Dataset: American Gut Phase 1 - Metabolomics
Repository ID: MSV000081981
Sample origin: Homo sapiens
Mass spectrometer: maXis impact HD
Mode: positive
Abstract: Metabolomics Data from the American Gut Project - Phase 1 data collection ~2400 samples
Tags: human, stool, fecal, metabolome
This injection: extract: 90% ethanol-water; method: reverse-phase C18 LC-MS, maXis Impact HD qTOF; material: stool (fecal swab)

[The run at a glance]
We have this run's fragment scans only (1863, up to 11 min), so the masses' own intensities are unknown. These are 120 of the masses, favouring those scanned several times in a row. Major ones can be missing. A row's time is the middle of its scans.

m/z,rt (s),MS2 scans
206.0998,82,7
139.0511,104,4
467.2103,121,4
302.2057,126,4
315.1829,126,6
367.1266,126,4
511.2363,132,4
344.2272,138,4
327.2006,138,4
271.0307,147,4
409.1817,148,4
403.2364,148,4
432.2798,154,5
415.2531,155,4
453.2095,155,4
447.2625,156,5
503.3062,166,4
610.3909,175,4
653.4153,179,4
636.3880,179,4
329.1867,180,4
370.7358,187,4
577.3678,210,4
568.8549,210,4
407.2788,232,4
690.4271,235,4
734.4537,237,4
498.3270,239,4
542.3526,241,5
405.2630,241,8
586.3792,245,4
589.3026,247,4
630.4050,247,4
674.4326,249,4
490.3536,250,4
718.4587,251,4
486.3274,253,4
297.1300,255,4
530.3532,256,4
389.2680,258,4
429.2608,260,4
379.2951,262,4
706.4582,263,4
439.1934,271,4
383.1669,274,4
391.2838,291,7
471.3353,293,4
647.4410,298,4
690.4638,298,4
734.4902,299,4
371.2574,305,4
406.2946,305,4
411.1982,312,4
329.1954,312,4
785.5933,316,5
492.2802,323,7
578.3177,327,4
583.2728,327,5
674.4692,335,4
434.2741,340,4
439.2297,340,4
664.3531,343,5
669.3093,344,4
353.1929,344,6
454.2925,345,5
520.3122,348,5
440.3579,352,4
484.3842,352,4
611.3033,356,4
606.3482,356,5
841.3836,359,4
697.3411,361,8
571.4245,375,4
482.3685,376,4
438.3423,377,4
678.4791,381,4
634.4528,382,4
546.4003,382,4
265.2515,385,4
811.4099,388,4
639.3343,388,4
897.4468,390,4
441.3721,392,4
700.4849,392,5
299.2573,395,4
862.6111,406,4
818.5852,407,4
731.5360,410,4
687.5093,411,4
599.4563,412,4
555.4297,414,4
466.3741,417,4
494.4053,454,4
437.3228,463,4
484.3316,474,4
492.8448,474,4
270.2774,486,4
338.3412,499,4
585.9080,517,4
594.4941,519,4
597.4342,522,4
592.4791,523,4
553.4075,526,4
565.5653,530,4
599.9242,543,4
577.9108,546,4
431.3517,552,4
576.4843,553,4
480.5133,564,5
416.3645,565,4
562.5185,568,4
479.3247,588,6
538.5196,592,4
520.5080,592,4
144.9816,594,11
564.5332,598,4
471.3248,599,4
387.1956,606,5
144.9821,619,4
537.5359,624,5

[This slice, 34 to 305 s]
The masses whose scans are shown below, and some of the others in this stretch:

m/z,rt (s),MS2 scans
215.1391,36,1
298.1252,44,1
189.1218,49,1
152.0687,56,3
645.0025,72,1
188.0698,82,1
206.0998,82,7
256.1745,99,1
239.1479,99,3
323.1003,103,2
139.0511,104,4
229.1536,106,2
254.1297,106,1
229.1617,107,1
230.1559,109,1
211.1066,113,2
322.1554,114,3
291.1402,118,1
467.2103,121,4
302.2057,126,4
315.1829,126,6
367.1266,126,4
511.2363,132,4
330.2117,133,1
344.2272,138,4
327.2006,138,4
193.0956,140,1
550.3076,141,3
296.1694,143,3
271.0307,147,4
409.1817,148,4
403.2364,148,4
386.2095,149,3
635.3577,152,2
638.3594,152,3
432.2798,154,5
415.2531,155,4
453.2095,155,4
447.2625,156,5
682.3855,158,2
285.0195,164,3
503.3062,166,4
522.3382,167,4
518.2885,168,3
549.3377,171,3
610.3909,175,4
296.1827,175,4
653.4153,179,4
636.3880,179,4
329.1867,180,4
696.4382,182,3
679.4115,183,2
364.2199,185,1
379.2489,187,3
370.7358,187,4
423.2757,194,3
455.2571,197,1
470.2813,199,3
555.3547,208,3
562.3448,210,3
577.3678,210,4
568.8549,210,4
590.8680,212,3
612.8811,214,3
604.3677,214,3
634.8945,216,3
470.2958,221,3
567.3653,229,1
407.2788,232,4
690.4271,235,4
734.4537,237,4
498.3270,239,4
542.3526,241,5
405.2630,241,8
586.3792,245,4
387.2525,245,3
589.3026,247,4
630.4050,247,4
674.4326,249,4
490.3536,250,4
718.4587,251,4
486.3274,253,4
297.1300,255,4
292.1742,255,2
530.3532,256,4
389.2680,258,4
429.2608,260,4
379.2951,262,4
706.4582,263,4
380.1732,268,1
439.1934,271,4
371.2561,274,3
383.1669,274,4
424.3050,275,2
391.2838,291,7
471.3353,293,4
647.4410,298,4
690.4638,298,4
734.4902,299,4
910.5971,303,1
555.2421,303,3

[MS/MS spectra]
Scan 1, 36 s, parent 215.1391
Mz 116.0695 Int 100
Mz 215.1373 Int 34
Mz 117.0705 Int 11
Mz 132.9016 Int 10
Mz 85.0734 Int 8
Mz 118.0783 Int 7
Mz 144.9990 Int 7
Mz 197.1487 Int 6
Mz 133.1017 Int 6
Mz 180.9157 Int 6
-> Ion C10H19N2O3+, likely [M+H]+ of C10H18N2O3; structure open. Confidence 0.87.
Structure candidates for C10H18N2O3 [M+H]+, most likely first:
12% Valylproline, CC(C)C(N)C(=O)N1CCCC1C(=O)O
88% something else
Peaks:
m/z 215.1373 C10H19N2O3+ (precursor)
m/z 116.0695 C5H10NO2+

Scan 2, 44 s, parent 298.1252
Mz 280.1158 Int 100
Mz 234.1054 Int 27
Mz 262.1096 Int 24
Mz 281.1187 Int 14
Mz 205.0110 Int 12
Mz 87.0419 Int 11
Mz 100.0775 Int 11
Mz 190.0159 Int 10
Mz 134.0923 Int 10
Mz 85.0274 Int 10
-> Ion formula C12H21NNaO6+; adduct and structure open. Another ion of the same compound would help confirm this.

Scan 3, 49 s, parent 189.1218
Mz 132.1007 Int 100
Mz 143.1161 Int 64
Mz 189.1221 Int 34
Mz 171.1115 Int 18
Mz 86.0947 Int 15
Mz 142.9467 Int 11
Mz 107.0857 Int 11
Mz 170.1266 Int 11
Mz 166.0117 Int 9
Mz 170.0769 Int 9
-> Tentatively Gly-Leu, CC(C)CC(NC(=O)CN)C(=O)O or a related isomer (C8H16N2O3, [M+H]+). Confidence 0.50.
Peaks:
m/z 189.1221 C8H17N2O3+ (precursor)
m/z 171.1115 C8H15N2O2+
m/z 143.1161 C7H15N2O+
m/z 132.1007 C6H14NO2+

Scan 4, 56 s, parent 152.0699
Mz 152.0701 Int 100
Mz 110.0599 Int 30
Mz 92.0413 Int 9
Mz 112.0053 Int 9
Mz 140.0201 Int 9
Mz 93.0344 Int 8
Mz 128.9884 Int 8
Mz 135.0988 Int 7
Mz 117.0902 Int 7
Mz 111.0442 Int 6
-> [M+H]+ of C8H9NO2; best candidate, uncertain: Acetaminophen, CC(=O)Nc1ccc(O)cc1.

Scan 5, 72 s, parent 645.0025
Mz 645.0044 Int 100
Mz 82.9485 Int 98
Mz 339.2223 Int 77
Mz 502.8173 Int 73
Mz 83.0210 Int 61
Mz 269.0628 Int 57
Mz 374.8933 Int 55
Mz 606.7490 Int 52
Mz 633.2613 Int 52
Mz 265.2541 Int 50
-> Likely inorganic or metal-containing ion. Confidence 0.65.

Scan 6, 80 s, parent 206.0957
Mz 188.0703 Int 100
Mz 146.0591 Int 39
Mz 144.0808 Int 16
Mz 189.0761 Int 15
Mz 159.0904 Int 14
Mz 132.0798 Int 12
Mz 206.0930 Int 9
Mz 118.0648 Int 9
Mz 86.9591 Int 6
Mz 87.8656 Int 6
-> By mass alone: 144.0808 C10H10N+, 118.0648 C8H8N+.

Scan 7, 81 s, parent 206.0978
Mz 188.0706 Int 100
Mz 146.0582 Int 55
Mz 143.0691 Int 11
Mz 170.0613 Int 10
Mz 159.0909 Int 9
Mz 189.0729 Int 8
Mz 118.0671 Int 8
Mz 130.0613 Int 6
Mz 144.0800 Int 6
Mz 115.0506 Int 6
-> Best ion formula, uncertain: C15H12N+. Possibly formed in the source. Some main peaks are unassigned, so the spectrum may be mixed.

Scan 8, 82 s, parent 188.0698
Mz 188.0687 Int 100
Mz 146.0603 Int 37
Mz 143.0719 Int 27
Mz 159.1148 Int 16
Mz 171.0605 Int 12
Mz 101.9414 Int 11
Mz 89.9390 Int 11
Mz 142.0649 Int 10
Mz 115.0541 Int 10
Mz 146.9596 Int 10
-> Best ion formula, uncertain: C11H10NO2+.

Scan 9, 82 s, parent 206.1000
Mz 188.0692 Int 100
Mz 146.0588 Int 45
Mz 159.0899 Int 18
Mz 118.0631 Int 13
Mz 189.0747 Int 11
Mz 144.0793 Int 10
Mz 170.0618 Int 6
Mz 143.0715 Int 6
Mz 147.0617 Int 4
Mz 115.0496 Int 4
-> By mass alone: 144.0793 C10H10N+.

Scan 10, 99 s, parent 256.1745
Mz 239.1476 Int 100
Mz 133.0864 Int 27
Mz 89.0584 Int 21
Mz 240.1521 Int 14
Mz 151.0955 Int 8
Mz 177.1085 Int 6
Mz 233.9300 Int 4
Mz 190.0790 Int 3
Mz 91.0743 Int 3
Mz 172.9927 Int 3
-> [M+NH4]+ of C10H22O6, probably pentaethylene glycol, OCCOCCOCCOCCOCCO. A better scan would help confirm this. Confidence 0.82.
Structure candidates for C10H22O6 [M+NH4]+, most likely first:
82% pentaethylene glycol, OCCOCCOCCOCCOCCO
18% something else
Peaks:
m/z 239.1476 C10H23O6+
m/z 151.0955 C6H15O4+
m/z 89.0584 C4H9O2+

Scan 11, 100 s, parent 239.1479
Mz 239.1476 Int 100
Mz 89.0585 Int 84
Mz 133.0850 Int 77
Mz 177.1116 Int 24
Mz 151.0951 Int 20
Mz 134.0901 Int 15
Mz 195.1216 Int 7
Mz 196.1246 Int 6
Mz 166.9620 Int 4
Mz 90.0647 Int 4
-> Appears at about the same time as scan 10, and together they fit one molecule, C10H22O6, as [M+NH4]+ there and [M+H]+ here. [M+H]+ of C10H22O6, probably pentaethylene glycol, OCCOCCOCCOCCOCCO. Confidence 0.73.
Structure candidates for C10H22O6 [M+H]+, most likely first:
73% pentaethylene glycol, OCCOCCOCCOCCOCCO
27% something else
Peaks:
m/z 239.1476 C10H23O6+ (precursor)
m/z 195.1216 C8H19O5+
m/z 151.0951 C6H15O4+
m/z 133.0850 C6H13O3+
m/z 89.0585 C4H9O2+

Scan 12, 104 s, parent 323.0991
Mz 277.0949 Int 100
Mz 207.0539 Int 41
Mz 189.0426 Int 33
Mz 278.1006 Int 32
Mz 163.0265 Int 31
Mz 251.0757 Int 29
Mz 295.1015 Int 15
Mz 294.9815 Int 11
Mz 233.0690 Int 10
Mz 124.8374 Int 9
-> Best ion formula, uncertain: C11H20N2O7P+. A better scan would help confirm this.

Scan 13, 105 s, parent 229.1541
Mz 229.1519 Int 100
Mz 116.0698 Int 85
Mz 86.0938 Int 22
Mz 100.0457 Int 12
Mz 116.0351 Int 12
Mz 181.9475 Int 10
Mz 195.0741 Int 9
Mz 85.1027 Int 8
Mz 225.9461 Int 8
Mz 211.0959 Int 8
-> Ion C11H21N2O3+, likely [M+H]+ of C11H20N2O3; structure open. Confidence 0.92. Class: Carboxylic acids and derivatives. A better scan would help confirm this.
Structure candidates for C11H20N2O3 [M+H]+, most likely first:
17% H-Ile-Pro-OH, CCC(C)C(N)C(=O)N1CCCC1C(=O)O
13% Leucylproline, CC(C)CC(N)C(=O)N1CCCC1C(=O)O
70% something else
Peaks:
m/z 229.1519 C11H21N2O3+ (precursor)
m/z 116.0698 C5H10NO2+

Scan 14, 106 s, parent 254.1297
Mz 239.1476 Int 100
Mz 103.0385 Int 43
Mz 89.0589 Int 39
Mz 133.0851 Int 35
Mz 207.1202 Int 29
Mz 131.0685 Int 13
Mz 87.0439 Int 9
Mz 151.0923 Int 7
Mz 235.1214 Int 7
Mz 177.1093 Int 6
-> Unassigned.

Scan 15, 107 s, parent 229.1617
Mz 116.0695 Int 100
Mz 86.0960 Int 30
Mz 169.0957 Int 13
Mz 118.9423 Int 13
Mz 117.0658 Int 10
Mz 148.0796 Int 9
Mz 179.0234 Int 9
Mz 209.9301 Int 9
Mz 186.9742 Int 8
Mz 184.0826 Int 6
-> By mass alone: 86.0960 C5H12N+.

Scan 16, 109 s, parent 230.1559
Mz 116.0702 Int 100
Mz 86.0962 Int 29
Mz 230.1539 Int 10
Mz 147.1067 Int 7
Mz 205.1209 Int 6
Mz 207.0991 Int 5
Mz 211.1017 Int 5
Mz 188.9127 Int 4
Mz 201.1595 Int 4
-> By mass alone: 86.0962 C5H12N+.

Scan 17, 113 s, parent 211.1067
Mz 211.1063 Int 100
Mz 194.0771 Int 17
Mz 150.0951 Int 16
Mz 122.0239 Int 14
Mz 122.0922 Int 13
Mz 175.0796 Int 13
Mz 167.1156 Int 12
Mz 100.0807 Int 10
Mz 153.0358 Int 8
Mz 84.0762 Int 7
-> Ion formula C10H15N2O3+; adduct and structure open. A better scan would help confirm this.

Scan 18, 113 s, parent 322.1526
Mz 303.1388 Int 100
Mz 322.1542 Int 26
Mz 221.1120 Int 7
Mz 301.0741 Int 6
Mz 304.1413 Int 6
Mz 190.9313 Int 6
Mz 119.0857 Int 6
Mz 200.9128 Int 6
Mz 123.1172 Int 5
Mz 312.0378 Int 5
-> Best ion formula, uncertain: C19H20N3O2+. A better scan would help confirm this.

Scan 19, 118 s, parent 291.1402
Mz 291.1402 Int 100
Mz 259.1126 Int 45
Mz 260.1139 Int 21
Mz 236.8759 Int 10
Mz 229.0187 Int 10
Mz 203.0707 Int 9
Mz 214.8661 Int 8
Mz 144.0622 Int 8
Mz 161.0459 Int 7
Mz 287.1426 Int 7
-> Neutral losses: CH4O to 259.1126.

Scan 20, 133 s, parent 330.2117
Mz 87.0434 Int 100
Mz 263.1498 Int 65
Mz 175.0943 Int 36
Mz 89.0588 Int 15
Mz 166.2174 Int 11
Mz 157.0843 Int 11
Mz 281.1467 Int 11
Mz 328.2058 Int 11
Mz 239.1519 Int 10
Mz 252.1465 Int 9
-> By mass alone: 89.0588 C4H9O2+, 87.0434 C4H7O2+.

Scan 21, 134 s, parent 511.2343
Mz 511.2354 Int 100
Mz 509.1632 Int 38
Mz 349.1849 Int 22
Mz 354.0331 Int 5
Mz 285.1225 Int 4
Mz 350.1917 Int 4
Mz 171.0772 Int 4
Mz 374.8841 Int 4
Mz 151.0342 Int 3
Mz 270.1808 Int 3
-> Best ion formula, uncertain: C20H40NaO13+. Another ion of the same compound would help confirm this.

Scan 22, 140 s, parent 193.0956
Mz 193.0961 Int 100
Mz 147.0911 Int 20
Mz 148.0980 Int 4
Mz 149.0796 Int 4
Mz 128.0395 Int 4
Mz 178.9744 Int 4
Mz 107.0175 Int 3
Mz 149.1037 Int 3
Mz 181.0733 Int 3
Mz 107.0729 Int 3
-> By mass alone: 147.0911 C9H11N2+.

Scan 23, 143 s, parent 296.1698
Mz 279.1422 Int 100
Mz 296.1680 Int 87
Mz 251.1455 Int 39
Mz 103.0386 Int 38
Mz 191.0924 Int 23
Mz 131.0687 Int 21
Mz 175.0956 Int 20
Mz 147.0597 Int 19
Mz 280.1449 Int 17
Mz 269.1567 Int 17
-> Ion formula C12H26NO7+; adduct and structure open. Confidence 0.98.
Peaks:
m/z 296.1680 C12H26NO7+ (precursor)
m/z 279.1422 C12H23O7+
m/z 269.1567 C11H25O7+
m/z 191.0924 C11H13NO2+•
m/z 175.0956 C8H15O4+
m/z 131.0687 C6H11O3+
m/z 103.0386 C4H7O3+

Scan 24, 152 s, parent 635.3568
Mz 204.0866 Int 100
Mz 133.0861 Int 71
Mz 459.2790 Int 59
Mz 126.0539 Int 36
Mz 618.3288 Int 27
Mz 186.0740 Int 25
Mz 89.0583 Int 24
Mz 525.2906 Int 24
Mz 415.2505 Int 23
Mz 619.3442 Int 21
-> Neutral losses: NH3 to 618.3288. By mass alone: 133.0861 C6H13O3+, 89.0583 C4H9O2+.

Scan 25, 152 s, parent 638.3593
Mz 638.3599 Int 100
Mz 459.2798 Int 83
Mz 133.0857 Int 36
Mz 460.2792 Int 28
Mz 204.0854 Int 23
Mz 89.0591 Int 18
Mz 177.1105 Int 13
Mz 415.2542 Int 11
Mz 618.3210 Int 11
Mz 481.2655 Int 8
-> Ion formula C26H56NO16+; adduct and structure open. Confidence 0.90.
Peaks:
m/z 638.3599 C26H56NO16+ (precursor)
m/z 204.0854 C8H14NO5+
m/z 133.0857 C6H13O3+
m/z 89.0591 C4H9O2+

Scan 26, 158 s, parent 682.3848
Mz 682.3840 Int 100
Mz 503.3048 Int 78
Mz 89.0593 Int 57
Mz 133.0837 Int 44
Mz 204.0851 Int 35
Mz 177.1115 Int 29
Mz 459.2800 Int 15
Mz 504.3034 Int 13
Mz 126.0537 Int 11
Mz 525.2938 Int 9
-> Ion formula C28H60NO17+; adduct and structure open. Confidence 0.95.
Peaks:
m/z 682.3840 C28H60NO17+ (precursor)
m/z 503.3048 C22H47O12+
m/z 459.2800 C20H43O11+
m/z 204.0851 C8H14NO5+
m/z 89.0593 C4H9O2+

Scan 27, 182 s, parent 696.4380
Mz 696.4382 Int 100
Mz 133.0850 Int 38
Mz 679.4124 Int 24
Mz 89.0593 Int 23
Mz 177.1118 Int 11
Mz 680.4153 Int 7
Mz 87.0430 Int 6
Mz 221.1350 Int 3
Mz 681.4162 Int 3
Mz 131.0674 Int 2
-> [M+NH4]+ of C30H62O16, probably HO-PEG15-OH, OCCOCCOCCOCCOCCOCCOCCOCCOCCOCCOCCOCCOCCOCCOCCO. Confidence 0.76.
Structure candidates for C30H62O16 [M+NH4]+, most likely first:
76% HO-PEG15-OH, OCCOCCOCCOCCOCCOCCOCCOCCOCCOCCOCCOCCOCCOCCOCCO
24% something else
Peaks:
m/z 696.4382 C30H66NO16+ (precursor)
m/z 133.0850 C6H13O3+
m/z 89.0593 C4H9O2+
m/z 87.0430 C4H7O2+

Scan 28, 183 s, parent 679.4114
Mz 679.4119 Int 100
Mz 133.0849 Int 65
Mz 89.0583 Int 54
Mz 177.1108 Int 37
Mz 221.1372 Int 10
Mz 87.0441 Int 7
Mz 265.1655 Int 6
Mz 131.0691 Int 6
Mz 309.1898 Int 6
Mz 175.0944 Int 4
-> Comes out with scan 27, and the two masses fit one molecule, C30H62O16, as [M+NH4]+ there and [M+H]+ here. So this ion is probably C30H63O16+.
Peaks:
m/z 679.4119 C30H63O16+ (precursor)
m/z 309.1898 C14H29O7+
m/z 221.1372 C10H21O5+
m/z 175.0944 C8H15O4+
m/z 133.0849 C6H13O3+
m/z 131.0691 C6H11O3+
m/z 89.0583 C4H9O2+
m/z 87.0441 C4H7O2+

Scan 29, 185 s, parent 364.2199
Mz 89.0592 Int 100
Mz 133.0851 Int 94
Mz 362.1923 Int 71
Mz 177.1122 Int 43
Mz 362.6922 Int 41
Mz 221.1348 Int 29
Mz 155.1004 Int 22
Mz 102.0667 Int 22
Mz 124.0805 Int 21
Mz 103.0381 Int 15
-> By mass alone: 103.0381 C4H7O3+, 89.0592 C4H9O2+.

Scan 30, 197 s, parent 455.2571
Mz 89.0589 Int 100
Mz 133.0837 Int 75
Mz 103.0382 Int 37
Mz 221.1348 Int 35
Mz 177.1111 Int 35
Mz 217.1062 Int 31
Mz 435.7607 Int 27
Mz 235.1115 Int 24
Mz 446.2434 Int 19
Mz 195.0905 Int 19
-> By mass alone: 103.0382 C4H7O3+, 89.0589 C4H9O2+.

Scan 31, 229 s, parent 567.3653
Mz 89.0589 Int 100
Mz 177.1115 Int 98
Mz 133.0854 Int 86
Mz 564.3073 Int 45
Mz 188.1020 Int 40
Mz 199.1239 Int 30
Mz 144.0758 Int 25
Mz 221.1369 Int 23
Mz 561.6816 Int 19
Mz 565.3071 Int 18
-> By mass alone: 133.0854 C6H13O3+, 89.0589 C4H9O2+.

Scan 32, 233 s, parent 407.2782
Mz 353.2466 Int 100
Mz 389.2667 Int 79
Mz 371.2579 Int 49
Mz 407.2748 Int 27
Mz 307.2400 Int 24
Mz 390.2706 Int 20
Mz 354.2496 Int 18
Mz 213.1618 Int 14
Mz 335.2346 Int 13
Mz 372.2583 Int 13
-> Ion formula C24H39O5+; adduct and structure open. Confidence 1.00.
Peaks:
m/z 407.2748 C24H39O5+ (precursor)
m/z 389.2667 C24H37O4+
m/z 371.2579 C24H35O3+
m/z 353.2466 C24H33O2+
m/z 335.2346 C24H31O+
m/z 307.2400 C23H31+
m/z 213.1618 C16H21+

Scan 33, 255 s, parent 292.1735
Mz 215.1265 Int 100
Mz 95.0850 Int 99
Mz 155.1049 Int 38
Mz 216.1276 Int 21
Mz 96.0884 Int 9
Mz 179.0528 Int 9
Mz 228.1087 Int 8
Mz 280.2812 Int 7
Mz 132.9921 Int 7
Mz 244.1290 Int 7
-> Ion C13H26NO6+, likely [M+NH4]+ of C13H22O6; structure open. Confidence 0.95.
Structure candidates for C13H22O6 [M+NH4]+, most likely first:
10% 2,2-bis(acetyloxymethyl)pentyl acetate, CCCC(COC(C)=O)(COC(C)=O)COC(C)=O
9% CCCCC(OC(C)=O)C(COC(C)=O)OC(C)=O (in silico)
3% (3,5-diacetyloxy-2,4-dimethylpentyl) acetate, CC(=O)OCC(C)C(OC(C)=O)C(C)COC(C)=O
3% 4,5-diacetyloxyheptan-3-yl acetate, CCC(OC(C)=O)C(OC(C)=O)C(CC)OC(C)=O
75% something else
Peaks:
m/z 215.1265 C11H19O4+
m/z 179.0528 C6H11O6+
m/z 155.1049 C9H15O2+
m/z 95.0850 C7H11+

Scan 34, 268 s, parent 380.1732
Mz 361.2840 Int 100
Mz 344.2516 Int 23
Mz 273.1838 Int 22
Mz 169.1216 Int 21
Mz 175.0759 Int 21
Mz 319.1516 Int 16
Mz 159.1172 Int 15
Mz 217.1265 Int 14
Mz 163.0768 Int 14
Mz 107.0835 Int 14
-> By mass alone: 169.1216 C10H17O2+.

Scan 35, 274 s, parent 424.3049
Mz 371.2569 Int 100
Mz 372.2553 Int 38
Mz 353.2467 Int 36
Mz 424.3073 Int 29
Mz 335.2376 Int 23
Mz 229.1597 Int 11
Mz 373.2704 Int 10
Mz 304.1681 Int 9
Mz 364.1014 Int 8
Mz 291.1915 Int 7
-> Ion formula C24H42NO5+; adduct and structure open. Confidence 1.00.
Structure candidates for C24H38O5 [M+NH4]+, most likely first:
26% 3-alpha-7-beta-12-keto, CC(CCC(=O)O)C1CCC2C3C(O)CC4CC(O)CCC4(C)C3CC(=O)C12C
17% 7-Ketodeoxycholic acid, CC(CCC(=O)O)C1CCC2C3C(=O)CC4CC(O)CCC4(C)C3CC(O)C12C
5% CC(CCC(=O)O)C1CCC2C3C(=CC(O)C12C)C1(C)CCC(O)CC1CC3O
3% CC(CCC(=O)O)C1CCC2C3C(O)CC4CC(O)C=CC4(C)C3CC(O)C12C
49% something else
Peaks:
m/z 424.3073 C24H42NO5+ (precursor)
m/z 371.2569 C24H35O3+
m/z 353.2467 C24H33O2+

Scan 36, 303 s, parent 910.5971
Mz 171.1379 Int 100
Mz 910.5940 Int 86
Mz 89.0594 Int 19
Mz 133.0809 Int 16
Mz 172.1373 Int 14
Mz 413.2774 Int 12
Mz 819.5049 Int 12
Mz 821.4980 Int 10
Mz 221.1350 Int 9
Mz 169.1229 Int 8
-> By mass alone: 171.1379 C10H19O2+, 89.0594 C4H9O2+.

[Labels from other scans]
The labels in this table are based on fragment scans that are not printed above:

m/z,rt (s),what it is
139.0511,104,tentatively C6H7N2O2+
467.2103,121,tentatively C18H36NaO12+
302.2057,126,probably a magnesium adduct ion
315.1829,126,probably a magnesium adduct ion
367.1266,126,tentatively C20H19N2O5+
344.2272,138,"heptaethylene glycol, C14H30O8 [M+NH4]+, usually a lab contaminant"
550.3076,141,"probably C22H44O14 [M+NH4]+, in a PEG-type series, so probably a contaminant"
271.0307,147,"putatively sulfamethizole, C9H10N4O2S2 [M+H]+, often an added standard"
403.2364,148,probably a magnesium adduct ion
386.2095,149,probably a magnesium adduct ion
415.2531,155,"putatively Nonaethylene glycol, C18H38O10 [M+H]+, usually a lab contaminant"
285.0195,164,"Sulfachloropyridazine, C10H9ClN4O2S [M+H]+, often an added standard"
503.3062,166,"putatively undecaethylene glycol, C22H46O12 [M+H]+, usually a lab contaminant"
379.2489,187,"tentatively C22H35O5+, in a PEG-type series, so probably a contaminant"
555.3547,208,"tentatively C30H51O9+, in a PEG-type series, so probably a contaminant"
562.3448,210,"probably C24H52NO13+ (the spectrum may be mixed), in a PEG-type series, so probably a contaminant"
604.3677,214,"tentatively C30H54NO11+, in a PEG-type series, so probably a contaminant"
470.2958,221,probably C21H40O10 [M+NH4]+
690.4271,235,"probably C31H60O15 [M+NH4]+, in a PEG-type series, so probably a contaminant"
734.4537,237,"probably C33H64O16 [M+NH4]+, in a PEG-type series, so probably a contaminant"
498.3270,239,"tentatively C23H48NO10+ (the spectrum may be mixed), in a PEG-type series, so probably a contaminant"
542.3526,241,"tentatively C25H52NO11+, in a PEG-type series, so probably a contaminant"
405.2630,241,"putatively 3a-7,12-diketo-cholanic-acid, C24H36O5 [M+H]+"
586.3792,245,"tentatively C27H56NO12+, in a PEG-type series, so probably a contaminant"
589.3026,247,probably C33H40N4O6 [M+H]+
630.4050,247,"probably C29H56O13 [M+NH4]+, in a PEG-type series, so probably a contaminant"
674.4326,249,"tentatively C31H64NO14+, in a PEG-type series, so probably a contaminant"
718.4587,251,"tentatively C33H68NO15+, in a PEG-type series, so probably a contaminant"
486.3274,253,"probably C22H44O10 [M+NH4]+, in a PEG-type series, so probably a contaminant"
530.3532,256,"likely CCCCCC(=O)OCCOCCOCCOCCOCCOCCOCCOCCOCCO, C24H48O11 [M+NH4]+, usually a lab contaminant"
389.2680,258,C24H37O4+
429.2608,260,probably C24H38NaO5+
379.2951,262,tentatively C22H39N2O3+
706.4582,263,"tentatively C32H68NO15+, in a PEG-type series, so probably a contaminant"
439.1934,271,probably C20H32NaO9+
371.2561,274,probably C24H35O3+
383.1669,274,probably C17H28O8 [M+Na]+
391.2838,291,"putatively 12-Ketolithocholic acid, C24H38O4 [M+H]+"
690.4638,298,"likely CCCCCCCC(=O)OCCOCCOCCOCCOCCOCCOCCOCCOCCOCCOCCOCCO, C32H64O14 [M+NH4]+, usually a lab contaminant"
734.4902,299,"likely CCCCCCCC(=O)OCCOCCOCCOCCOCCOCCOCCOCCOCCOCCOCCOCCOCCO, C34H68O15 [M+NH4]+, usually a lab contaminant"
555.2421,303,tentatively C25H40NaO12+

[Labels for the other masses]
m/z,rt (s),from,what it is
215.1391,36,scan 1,probably C10H18N2O3 [M+H]+
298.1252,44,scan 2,probably C12H21NNaO6+
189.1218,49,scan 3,"tentatively Gly-Leu or an isomer, C8H16N2O3 [M+H]+"
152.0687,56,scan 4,"tentatively Acetaminophen, C8H9NO2 [M+H]+"
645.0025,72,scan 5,probably an inorganic or metal-containing ion
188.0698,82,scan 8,tentatively C11H10NO2+
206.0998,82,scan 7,tentatively C15H12N+ (the spectrum may be mixed)
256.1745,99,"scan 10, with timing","probably [M+NH4]+ of the molecule that gives 239.1479 (likely pentaethylene glycol), usually a lab contaminant"
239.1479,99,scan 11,"likely pentaethylene glycol, C10H22O6 [M+H]+, usually a lab contaminant"
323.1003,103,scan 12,tentatively C11H20N2O7P+
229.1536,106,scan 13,probably C11H20N2O3 [M+H]+
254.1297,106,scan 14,not assigned
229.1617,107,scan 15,not assigned
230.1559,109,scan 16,not assigned
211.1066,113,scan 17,probably C10H15N2O3+
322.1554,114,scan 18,tentatively C19H20N3O2+
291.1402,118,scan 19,not assigned
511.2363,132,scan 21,tentatively C20H40NaO13+
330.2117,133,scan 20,not assigned
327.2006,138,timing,"probably [M+H]+ of the molecule that gives 344.2272 (heptaethylene glycol), usually a lab contaminant"
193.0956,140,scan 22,not assigned
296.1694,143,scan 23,C12H26NO7+
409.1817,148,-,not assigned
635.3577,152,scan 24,not assigned
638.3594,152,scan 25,"C26H56NO16+, in a PEG-type series, so probably a contaminant"
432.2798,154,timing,"probably [M+NH4]+ of the molecule that gives 415.2531 (putatively Nonaethylene glycol), usually a lab contaminant"
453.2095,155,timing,"probably [M+K]+ of the molecule that gives 415.2531 (putatively Nonaethylene glycol), usually a lab contaminant"
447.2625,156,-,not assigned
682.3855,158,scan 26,"C28H60NO17+, in a PEG-type series, so probably a contaminant"
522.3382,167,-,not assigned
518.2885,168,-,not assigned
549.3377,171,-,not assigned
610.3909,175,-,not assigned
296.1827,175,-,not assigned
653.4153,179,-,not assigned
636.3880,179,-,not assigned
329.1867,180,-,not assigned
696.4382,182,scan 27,"likely HO-PEG15-OH, C30H62O16 [M+NH4]+, usually a lab contaminant"
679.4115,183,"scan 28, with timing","probably [M+H]+ of the molecule that gives 696.4382 (likely HO-PEG15-OH), usually a lab contaminant"
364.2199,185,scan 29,not assigned
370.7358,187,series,"likely an ethoxylated polymer, one of a series with steps of C2H4O"
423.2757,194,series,"likely an ethoxylated polymer, one of a series with steps of C2H4O"
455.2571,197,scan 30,not assigned
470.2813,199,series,"likely an ethoxylated polymer, one of a series with steps of C2H4O"
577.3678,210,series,"likely an ethoxylated polymer, one of a series with steps of C2H4O"
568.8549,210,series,"likely an ethoxylated polymer, one of a series with steps of C2H4O"
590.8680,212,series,"likely an ethoxylated polymer, one of a series with steps of C2H4O"
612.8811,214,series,"likely an ethoxylated polymer, one of a series with steps of C2H4O"
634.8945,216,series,"likely an ethoxylated polymer, one of a series with steps of C2H4O"
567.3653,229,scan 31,not assigned
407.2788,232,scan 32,C24H39O5+
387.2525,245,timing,"probably [M+H-H2O]+ of the molecule that gives 405.2630 (putatively 3a-7,12-diketo-cholanic-acid)"
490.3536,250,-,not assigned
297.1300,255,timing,probably [M+Na]+ of the molecule that gives 292.1742 (C13H22O6)
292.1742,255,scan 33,probably C13H22O6 [M+NH4]+
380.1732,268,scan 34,not assigned
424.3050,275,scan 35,C24H42NO5+
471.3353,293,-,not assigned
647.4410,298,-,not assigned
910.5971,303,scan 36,not assigned

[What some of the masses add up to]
- At 99 s, 2 masses probably come from one molecule, likely pentaethylene glycol (C10H22O6), usually a lab contaminant: 239.1479 [M+H]+ and 256.1745 [M+NH4]+.
- At 138 s, 2 masses probably come from one molecule, heptaethylene glycol (C14H30O8), usually a lab contaminant: 344.2272 [M+NH4]+ and 327.2006 [M+H]+.
- At 155 s, 3 masses probably come from one molecule, putatively Nonaethylene glycol (C18H38O10), usually a lab contaminant: 415.2531 [M+H]+, 432.2798 [M+NH4]+ and 453.2095 [M+K]+.
- At 182 s, 2 masses probably come from one molecule, likely HO-PEG15-OH (C30H62O16), usually a lab contaminant: 696.4382 [M+NH4]+ and 679.4115 [M+H]+.
- At 241 s, 2 masses probably come from one molecule, putatively 3a-7,12-diketo-cholanic-acid (C24H36O5): 405.2630 [M+H]+ and 387.2525 [M+H-H2O]+.
- At 255 s, 2 masses probably come from one molecule, C13H22O6: 292.1742 [M+NH4]+ and 297.1300 [M+Na]+.